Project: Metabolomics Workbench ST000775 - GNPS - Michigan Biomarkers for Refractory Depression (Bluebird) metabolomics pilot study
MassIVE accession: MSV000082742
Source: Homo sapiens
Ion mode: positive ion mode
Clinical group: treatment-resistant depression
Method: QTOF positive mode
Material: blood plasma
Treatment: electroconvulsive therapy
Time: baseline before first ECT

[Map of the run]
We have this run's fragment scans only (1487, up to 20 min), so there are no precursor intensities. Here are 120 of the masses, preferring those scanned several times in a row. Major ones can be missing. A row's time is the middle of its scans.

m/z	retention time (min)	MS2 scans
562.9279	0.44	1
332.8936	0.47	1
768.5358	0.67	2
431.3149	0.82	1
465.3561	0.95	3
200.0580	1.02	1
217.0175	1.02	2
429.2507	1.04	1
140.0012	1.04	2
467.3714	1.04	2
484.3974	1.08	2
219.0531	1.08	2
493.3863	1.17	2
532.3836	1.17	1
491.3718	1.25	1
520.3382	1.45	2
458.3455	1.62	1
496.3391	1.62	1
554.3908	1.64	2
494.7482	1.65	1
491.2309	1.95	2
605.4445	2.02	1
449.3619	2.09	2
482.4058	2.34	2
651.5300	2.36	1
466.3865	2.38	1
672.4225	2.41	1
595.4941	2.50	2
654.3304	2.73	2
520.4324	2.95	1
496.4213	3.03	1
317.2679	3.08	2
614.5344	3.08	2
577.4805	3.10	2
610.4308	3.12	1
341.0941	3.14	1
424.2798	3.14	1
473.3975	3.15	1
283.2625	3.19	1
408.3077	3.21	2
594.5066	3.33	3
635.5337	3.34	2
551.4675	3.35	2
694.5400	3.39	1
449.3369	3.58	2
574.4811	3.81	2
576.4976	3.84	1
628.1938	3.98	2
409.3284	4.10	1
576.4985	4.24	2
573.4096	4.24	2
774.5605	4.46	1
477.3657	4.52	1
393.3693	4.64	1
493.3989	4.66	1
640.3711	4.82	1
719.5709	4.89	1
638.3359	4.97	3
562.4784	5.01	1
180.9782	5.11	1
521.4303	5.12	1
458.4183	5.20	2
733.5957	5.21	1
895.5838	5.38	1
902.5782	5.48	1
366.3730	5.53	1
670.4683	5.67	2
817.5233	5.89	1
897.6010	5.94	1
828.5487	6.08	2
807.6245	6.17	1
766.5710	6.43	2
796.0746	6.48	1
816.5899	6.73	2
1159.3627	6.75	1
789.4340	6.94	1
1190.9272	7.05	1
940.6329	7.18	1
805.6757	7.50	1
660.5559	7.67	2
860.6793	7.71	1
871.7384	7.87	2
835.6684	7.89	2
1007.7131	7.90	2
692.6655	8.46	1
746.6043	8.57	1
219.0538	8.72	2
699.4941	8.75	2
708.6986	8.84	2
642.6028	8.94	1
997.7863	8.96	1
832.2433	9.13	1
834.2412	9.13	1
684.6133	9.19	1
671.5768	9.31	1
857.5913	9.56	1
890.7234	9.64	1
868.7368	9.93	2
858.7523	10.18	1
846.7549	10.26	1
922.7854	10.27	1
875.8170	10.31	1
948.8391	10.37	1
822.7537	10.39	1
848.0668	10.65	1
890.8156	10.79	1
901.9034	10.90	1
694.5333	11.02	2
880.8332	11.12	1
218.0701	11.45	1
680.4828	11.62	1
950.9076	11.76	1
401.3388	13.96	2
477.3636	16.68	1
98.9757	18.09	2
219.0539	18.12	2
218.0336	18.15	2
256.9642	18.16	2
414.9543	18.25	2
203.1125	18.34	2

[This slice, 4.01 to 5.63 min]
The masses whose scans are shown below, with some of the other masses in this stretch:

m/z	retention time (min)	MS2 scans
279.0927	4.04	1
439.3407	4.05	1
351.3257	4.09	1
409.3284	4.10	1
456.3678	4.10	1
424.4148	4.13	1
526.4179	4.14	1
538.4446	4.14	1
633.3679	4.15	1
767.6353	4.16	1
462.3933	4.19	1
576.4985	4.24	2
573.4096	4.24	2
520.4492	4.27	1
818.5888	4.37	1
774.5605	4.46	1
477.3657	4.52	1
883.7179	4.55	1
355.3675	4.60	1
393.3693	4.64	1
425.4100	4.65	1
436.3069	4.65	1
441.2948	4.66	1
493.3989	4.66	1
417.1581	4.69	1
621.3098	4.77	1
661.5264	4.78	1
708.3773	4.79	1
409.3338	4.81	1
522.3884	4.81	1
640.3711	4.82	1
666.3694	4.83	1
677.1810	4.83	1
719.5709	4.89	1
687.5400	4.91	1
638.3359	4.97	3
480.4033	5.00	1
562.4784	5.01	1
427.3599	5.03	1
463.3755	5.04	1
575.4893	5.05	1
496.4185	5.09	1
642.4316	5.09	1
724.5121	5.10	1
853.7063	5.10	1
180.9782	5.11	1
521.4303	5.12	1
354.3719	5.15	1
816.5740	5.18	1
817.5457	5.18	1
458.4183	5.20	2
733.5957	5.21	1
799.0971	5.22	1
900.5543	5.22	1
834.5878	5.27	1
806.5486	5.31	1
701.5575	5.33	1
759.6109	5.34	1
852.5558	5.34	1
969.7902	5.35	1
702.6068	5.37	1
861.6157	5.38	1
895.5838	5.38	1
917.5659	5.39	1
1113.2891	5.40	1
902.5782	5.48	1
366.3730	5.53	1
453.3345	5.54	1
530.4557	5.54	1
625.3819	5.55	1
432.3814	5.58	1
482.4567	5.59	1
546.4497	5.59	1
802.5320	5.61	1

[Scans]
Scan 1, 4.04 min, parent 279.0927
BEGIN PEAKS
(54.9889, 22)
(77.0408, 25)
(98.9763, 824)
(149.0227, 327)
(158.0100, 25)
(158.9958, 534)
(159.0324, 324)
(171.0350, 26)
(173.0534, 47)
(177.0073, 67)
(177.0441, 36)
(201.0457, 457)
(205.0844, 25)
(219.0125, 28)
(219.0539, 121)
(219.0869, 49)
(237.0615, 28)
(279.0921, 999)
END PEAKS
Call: The ion is C18H16OP+. Much of the strong signal is not assigned to this ion.

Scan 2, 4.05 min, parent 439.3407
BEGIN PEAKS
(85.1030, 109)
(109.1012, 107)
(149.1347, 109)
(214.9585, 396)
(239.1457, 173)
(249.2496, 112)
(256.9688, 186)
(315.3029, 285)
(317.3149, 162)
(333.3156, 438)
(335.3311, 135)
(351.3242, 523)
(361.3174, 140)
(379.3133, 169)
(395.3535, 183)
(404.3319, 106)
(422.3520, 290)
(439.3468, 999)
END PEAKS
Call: The ion is C26H47O5+. This scan alone may not settle the call.

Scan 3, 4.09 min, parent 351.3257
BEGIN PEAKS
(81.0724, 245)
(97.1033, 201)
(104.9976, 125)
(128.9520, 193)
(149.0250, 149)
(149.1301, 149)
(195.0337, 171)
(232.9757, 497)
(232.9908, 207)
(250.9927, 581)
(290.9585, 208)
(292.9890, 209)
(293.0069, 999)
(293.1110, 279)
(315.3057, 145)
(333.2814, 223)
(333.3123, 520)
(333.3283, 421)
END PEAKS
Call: Losses from the precursor: 2 H2O to 315.3057.

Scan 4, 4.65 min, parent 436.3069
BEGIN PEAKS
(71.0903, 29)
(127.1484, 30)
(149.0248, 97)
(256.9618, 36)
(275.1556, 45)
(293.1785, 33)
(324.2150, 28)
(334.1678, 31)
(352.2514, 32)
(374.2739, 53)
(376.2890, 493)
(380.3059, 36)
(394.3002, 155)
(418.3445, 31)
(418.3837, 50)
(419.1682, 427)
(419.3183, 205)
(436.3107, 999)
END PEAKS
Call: Losses from the precursor: C2H2O to 394.3002, C2H4O2 to 376.2890. Low-mass fragments fit 127.1484 C9H19+.

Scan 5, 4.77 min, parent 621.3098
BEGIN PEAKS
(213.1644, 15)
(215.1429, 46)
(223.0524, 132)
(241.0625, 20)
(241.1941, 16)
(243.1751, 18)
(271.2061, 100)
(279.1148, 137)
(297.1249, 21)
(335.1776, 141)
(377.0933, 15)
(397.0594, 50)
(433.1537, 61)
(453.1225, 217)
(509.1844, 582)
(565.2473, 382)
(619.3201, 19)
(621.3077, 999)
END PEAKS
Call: Likely formula C33H50O7P2 ([M+H]+, ion C33H51O7P2+). Class: Benzene and substituted derivatives.
Assigned peaks: m/z 215.1429 C15H19O+; m/z 223.0524 C11H12O3P+; m/z 271.2061 C19H27O+; m/z 397.0594 C17H19O7P2+; m/z 433.1537 C19H31O7P2+; m/z 453.1225 C21H27O7P2+; m/z 509.1844 C25H35O7P2+; m/z 565.2473 C29H43O7P2+ (loss of C4H8); m/z 621.3077 precursor

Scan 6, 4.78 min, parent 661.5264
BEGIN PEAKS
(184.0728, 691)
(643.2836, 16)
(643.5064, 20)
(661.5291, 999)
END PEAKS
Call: Fragments are those of a sphingomyelin. Mass fits SM 31:1;O2, C36H73N2O6P, as [M+H]+.
Assigned peaks: m/z 184.0728 C5H15NO4P+; m/z 661.5291 precursor

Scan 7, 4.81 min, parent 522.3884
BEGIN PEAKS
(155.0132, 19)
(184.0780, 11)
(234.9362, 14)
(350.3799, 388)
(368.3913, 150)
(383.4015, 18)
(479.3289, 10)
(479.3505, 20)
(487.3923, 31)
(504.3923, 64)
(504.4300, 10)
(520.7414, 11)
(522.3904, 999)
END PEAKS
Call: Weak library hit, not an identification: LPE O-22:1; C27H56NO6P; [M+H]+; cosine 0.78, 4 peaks. Candidate ion formulas, none certain: C29H52N3O5+ 0.10.

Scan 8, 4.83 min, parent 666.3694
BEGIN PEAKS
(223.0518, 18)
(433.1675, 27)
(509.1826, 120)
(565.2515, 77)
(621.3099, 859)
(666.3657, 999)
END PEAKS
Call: Formula only (level 4): C37H44FN9O2, [M+H]+.
Assigned peaks: m/z 509.1826 C27H22FN8O2+; m/z 565.2515 C31H30FN8O2+; m/z 621.3099 C35H38FN8O2+ (loss of C2H7N); m/z 666.3657 precursor

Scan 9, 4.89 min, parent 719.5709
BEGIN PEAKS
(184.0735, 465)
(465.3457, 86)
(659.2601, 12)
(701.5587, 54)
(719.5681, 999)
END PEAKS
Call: Likely formula C39H79N2O7P ([M+H]+, ion C39H80N2O7P+).
Assigned peaks: m/z 184.0735 C5H15NO4P+; m/z 465.3457 C23H50N2O5P+; m/z 701.5587 C39H78N2O6P+ (loss of H2O); m/z 719.5681 precursor

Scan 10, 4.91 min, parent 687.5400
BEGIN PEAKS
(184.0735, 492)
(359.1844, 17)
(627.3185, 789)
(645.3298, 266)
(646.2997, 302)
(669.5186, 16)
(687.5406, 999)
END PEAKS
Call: Fragments are those of a sphingomyelin. Mass fits SM 33:2;O2, C38H75N2O6P, as [M+H]+.
Assigned peaks: m/z 184.0735 C5H15NO4P+; m/z 687.5406 precursor

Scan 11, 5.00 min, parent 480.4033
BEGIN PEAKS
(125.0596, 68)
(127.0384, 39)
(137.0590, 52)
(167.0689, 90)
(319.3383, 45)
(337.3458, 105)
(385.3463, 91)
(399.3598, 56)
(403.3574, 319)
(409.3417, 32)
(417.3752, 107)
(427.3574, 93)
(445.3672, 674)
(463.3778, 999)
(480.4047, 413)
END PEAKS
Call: The ion is C29H54NO4+.
Assigned peaks: m/z 125.0596 C7H9O2+; m/z 319.3383 C23H43+; m/z 337.3458 C23H45O+; m/z 385.3463 C27H45O+; m/z 403.3574 C27H47O2+ (loss of C2H7NO2); m/z 417.3752 C28H49O2+ (loss of CH5NO2); m/z 427.3574 C29H47O2+ (loss of 2 H2O + NH3); m/z 445.3672 C29H49O3+ (loss of H2O + NH3); m/z 463.3778 C29H51O4+ (loss of NH3); m/z 480.4047 precursor

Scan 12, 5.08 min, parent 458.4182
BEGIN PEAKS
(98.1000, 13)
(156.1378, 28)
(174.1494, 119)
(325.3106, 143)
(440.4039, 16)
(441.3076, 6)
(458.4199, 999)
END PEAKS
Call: Likely formula C27H55NO4 ([M+H]+, ion C27H56NO4+). Class: Fatty Acyls.
Assigned peaks: m/z 156.1378 C9H18NO+; m/z 174.1494 C9H20NO2+; m/z 325.3106 C21H41O2+; m/z 458.4199 precursor
Structure candidates for C27H55NO4 [M+H]+, most likely first: CCCCCCCCCCCCCCCCCC(=O)OC(C)CN(CC(C)O)CC(C)O (in silico), p=0.10; something else, p=0.90

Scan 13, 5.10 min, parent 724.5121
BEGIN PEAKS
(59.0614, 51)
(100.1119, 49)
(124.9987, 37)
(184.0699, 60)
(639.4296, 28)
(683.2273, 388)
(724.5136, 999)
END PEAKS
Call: Low-mass fragments fit 100.1119 C6H14N+, 59.0614 C2H7N2+.

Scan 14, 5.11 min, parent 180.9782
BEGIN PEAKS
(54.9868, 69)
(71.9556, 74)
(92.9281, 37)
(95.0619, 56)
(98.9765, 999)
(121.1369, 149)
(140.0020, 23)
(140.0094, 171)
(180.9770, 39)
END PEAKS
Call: Likely inorganic or metal-containing ion.

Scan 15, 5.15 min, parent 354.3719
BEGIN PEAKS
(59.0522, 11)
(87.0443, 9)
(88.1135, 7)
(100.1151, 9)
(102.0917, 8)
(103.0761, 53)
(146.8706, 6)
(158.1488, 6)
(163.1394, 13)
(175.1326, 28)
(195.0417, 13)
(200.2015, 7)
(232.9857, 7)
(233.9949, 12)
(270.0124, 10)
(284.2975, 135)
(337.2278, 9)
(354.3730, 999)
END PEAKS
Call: Likely formula C23H47NO ([M+H]+, ion C23H48NO+).
Assigned peaks: m/z 102.0917 C5H12NO+; m/z 200.2015 C12H26NO+; m/z 284.2975 C18H38NO+ (loss of C5H10); m/z 354.3730 precursor
Structure candidates for C23H47NO [M+H]+, most likely first: CCCCCCCCCCCCCCCCCC(=O)NCC(C)CC (in silico), p=0.06; N-(3-methylbutyl)octadecanamide, CCCCCCCCCCCCCCCCCC(=O)NCCC(C)C, p=0.05; something else, p=0.89

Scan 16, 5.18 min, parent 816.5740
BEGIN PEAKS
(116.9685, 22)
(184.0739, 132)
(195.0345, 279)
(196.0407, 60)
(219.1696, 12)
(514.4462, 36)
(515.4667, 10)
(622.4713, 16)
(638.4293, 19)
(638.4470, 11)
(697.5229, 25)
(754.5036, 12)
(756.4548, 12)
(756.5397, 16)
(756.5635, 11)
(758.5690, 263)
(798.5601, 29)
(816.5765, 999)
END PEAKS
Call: Tentative composition C44H83NO10P+. Class: Glycerophospholipids.
Assigned peaks: m/z 184.0739 C5H15NO4P+; m/z 514.4462 C30H60NO5+; m/z 622.4713 C36H64NO7+; m/z 754.5036 C41H73NO9P+; m/z 758.5690 C42H81NO8P+ (loss of C2H2O2); m/z 816.5765 precursor

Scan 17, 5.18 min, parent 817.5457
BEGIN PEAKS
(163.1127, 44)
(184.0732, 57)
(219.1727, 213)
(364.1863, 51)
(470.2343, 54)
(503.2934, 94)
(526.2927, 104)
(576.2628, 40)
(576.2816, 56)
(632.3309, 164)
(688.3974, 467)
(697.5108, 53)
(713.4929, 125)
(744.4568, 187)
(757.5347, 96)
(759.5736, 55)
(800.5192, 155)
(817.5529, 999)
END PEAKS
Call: Losses from the precursor: NH3 to 800.5192. Low-mass fragments fit 163.1127 C11H15O+.

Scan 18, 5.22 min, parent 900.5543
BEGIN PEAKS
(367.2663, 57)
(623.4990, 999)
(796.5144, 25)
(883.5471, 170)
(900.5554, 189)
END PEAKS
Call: Likely formula C47H79O13P ([M+NH4]+, ion C47H83NO13P+). Class: Glycerophospholipids.
Assigned peaks: m/z 367.2663 C25H35O2+; m/z 900.5554 precursor

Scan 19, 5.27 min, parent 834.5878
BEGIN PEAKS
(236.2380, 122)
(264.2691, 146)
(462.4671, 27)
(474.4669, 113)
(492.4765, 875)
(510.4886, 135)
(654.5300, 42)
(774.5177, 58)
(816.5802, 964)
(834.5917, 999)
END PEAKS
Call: C44H83NO13, [M+H]+: Hex2Cer 32:1;O2 or an isomer (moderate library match). Class: dihexosylceramide.
Assigned peaks: m/z 236.2380 C16H30N+; m/z 264.2691 C18H34N+; m/z 474.4669 C32H60NO+; m/z 816.5802 C44H82NO12+ (loss of H2O); m/z 834.5917 precursor

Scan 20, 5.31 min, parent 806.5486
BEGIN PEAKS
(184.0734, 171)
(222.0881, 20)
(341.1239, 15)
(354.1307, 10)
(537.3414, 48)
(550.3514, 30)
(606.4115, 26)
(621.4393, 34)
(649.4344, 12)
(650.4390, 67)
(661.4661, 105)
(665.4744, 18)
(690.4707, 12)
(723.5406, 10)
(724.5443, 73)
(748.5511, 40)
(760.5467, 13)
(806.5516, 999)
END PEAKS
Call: Tentative composition C42H81NO11P+.
Assigned peaks: m/z 184.0734 C5H15NO4P+; m/z 222.0881 C12H14O4+•; m/z 341.1239 C16H21O8+; m/z 550.3514 C27H53NO8P+; m/z 606.4115 C31H61NO8P+; m/z 650.4390 C33H65NO9P+; m/z 665.4744 C35H70O9P+; m/z 690.4707 C36H69NO9P+; m/z 748.5511 C40H79NO9P+ (loss of C2H2O2); m/z 760.5467 C41H79NO9P+ (loss of CH2O2); m/z 806.5516 precursor

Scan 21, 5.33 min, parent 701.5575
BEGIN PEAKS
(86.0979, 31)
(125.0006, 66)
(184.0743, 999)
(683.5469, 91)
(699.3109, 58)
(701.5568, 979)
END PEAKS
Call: SM 34:2;O2, C39H77N2O6P, [M+H]+; sphingomyelin by its class-specific fragments. Only the total of carbons and double bonds is known.
Assigned peaks: m/z 125.0006 C2H6O4P+; m/z 184.0743 C5H15NO4P+; m/z 683.5469 C39H76N2O5P+ (loss of H2O); m/z 701.5568 precursor

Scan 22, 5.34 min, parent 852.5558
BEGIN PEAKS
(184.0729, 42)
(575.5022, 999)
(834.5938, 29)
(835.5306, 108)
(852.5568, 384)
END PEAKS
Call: Likely formula C43H79O13P ([M+NH4]+, ion C43H83NO13P+). Class: Glycerophospholipids.
Assigned peaks: m/z 184.0729 C5H15NO4P+; m/z 575.5022 C37H67O4+; m/z 835.5306 C43H80O13P+ (loss of NH3); m/z 852.5568 precursor

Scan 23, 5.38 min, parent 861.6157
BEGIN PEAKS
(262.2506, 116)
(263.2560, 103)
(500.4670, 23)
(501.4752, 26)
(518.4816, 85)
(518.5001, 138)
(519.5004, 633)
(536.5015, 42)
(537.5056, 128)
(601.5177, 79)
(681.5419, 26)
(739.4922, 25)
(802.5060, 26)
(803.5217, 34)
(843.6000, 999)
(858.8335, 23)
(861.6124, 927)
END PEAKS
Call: Tentative composition C46H86NO13+. What was isolated is the M+1 isotope of that ion.

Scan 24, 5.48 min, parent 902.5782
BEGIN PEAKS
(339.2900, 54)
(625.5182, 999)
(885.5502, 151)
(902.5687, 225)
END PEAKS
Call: Likely formula C47H81O13P ([M+NH4]+, ion C47H85NO13P+). Class: Glycerophospholipids.
Assigned peaks: m/z 339.2900 C21H39O3+; m/z 885.5502 C47H82O13P+ (loss of NH3); m/z 902.5687 precursor

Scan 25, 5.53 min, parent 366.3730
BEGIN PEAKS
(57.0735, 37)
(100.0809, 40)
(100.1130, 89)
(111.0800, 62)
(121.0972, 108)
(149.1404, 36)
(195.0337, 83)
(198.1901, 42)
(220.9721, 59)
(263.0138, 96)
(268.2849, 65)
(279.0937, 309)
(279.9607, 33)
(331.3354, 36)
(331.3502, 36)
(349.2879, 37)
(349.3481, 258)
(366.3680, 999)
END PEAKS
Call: Losses from the precursor: NH3 to 349.3481. Low-mass fragments fit 149.1404 C5H17N4O+, 121.0972 C4H13N2O2+, 100.1130 C6H14N+.

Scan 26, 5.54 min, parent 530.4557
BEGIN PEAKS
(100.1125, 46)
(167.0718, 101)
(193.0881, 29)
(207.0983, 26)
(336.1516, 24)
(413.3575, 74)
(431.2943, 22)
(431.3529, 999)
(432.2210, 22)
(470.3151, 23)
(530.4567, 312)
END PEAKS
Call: The ion is C34H60NO3+.
Assigned peaks: m/z 100.1125 C6H14N+; m/z 167.0718 C9H11O3+; m/z 431.3529 C28H47O3+ (loss of C6H13N); m/z 530.4567 precursor

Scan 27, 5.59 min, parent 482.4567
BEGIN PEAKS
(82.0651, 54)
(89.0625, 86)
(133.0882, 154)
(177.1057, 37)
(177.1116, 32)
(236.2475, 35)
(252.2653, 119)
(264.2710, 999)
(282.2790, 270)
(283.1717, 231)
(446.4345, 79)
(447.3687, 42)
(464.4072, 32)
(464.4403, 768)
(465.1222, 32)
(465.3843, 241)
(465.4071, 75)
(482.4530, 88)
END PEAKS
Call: The fragments point to ceramide: Cer 18:1;O2/12:0, C30H59NO3, [M+H]+.
Assigned peaks: m/z 82.0651 C5H8N+; m/z 264.2710 C18H34N+; m/z 282.2790 C18H36NO+; m/z 446.4345 C30H56NO+ (loss of 2 H2O); m/z 482.4530 precursor

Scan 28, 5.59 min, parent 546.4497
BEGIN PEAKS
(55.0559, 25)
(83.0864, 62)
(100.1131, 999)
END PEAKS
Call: Candidate ion formulas, none certain: C34H60NO4+ 0.51. If C34H60NO4+: peaks explained: 100.1131 C6H14N+, 83.0864 C6H11+.

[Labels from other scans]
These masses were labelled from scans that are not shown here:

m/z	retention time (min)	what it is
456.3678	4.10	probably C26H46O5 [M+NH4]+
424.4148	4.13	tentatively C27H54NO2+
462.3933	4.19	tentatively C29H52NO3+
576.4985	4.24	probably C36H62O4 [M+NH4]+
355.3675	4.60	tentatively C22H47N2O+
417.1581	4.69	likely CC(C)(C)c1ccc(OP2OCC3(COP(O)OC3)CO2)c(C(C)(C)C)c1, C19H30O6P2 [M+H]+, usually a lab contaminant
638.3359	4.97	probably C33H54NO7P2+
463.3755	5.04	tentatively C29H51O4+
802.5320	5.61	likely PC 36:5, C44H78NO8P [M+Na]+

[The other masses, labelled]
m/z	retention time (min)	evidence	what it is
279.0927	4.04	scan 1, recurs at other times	probably C18H16OP+ (the spectrum may be mixed) (perhaps background, or a peak's tail)
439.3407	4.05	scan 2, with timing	probably [M+H]+ of the molecule that gives 456.3678 (C26H46O5)
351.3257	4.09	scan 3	unknown
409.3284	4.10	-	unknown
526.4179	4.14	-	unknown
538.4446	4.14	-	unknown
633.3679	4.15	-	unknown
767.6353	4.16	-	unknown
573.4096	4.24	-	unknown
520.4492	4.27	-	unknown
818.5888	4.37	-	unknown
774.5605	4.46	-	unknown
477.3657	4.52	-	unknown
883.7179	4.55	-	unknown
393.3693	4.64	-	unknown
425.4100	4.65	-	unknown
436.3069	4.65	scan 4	unknown
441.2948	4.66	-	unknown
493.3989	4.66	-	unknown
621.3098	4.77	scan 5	probably C33H50O7P2 [M+H]+
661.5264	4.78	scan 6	SM 31:1;O2, C36H73N2O6P [M+H]+
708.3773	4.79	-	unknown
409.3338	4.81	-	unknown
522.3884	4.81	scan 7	unknown
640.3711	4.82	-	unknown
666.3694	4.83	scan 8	probably C37H44FN9O2 [M+H]+
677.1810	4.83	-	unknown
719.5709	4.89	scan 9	probably C39H79N2O7P [M+H]+
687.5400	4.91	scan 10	SM 33:2;O2, C38H75N2O6P [M+H]+
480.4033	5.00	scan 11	C29H54NO4+
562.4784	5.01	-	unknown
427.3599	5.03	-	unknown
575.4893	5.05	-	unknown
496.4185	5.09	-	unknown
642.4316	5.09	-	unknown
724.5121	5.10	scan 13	unknown
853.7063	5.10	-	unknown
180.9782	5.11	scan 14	probably an inorganic or metal-containing ion
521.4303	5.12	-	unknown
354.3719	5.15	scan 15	probably C23H47NO [M+H]+
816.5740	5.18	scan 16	tentatively C44H83NO10P+
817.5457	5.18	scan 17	unknown
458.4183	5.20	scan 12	probably C27H55NO4 [M+H]+
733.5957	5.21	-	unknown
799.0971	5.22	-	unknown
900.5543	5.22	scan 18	probably C47H79O13P [M+NH4]+
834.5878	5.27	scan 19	tentatively Hex2Cer 32:1;O2 or an isomer, C44H83NO13 [M+H]+
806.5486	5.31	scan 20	tentatively C42H81NO11P+
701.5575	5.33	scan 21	SM 34:2;O2, C39H77N2O6P [M+H]+
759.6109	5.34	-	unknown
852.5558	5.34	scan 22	probably C43H79O13P [M+NH4]+
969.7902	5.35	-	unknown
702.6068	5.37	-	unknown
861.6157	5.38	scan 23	perhaps an isotope peak of C46H86NO13+
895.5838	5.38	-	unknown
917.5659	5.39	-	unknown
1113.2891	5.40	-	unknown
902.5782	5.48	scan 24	probably C47H81O13P [M+NH4]+
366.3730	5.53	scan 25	unknown
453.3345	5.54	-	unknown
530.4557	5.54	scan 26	C34H60NO3+
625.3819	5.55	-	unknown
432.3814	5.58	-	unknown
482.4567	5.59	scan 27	Cer 18:1;O2/12:0, C30H59NO3 [M+H]+
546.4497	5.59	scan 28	unknown

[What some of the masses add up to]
- At 4.10 min, 2 masses probably come from one molecule, C26H46O5: 456.3678 [M+NH4]+ and 439.3407 [M+H]+.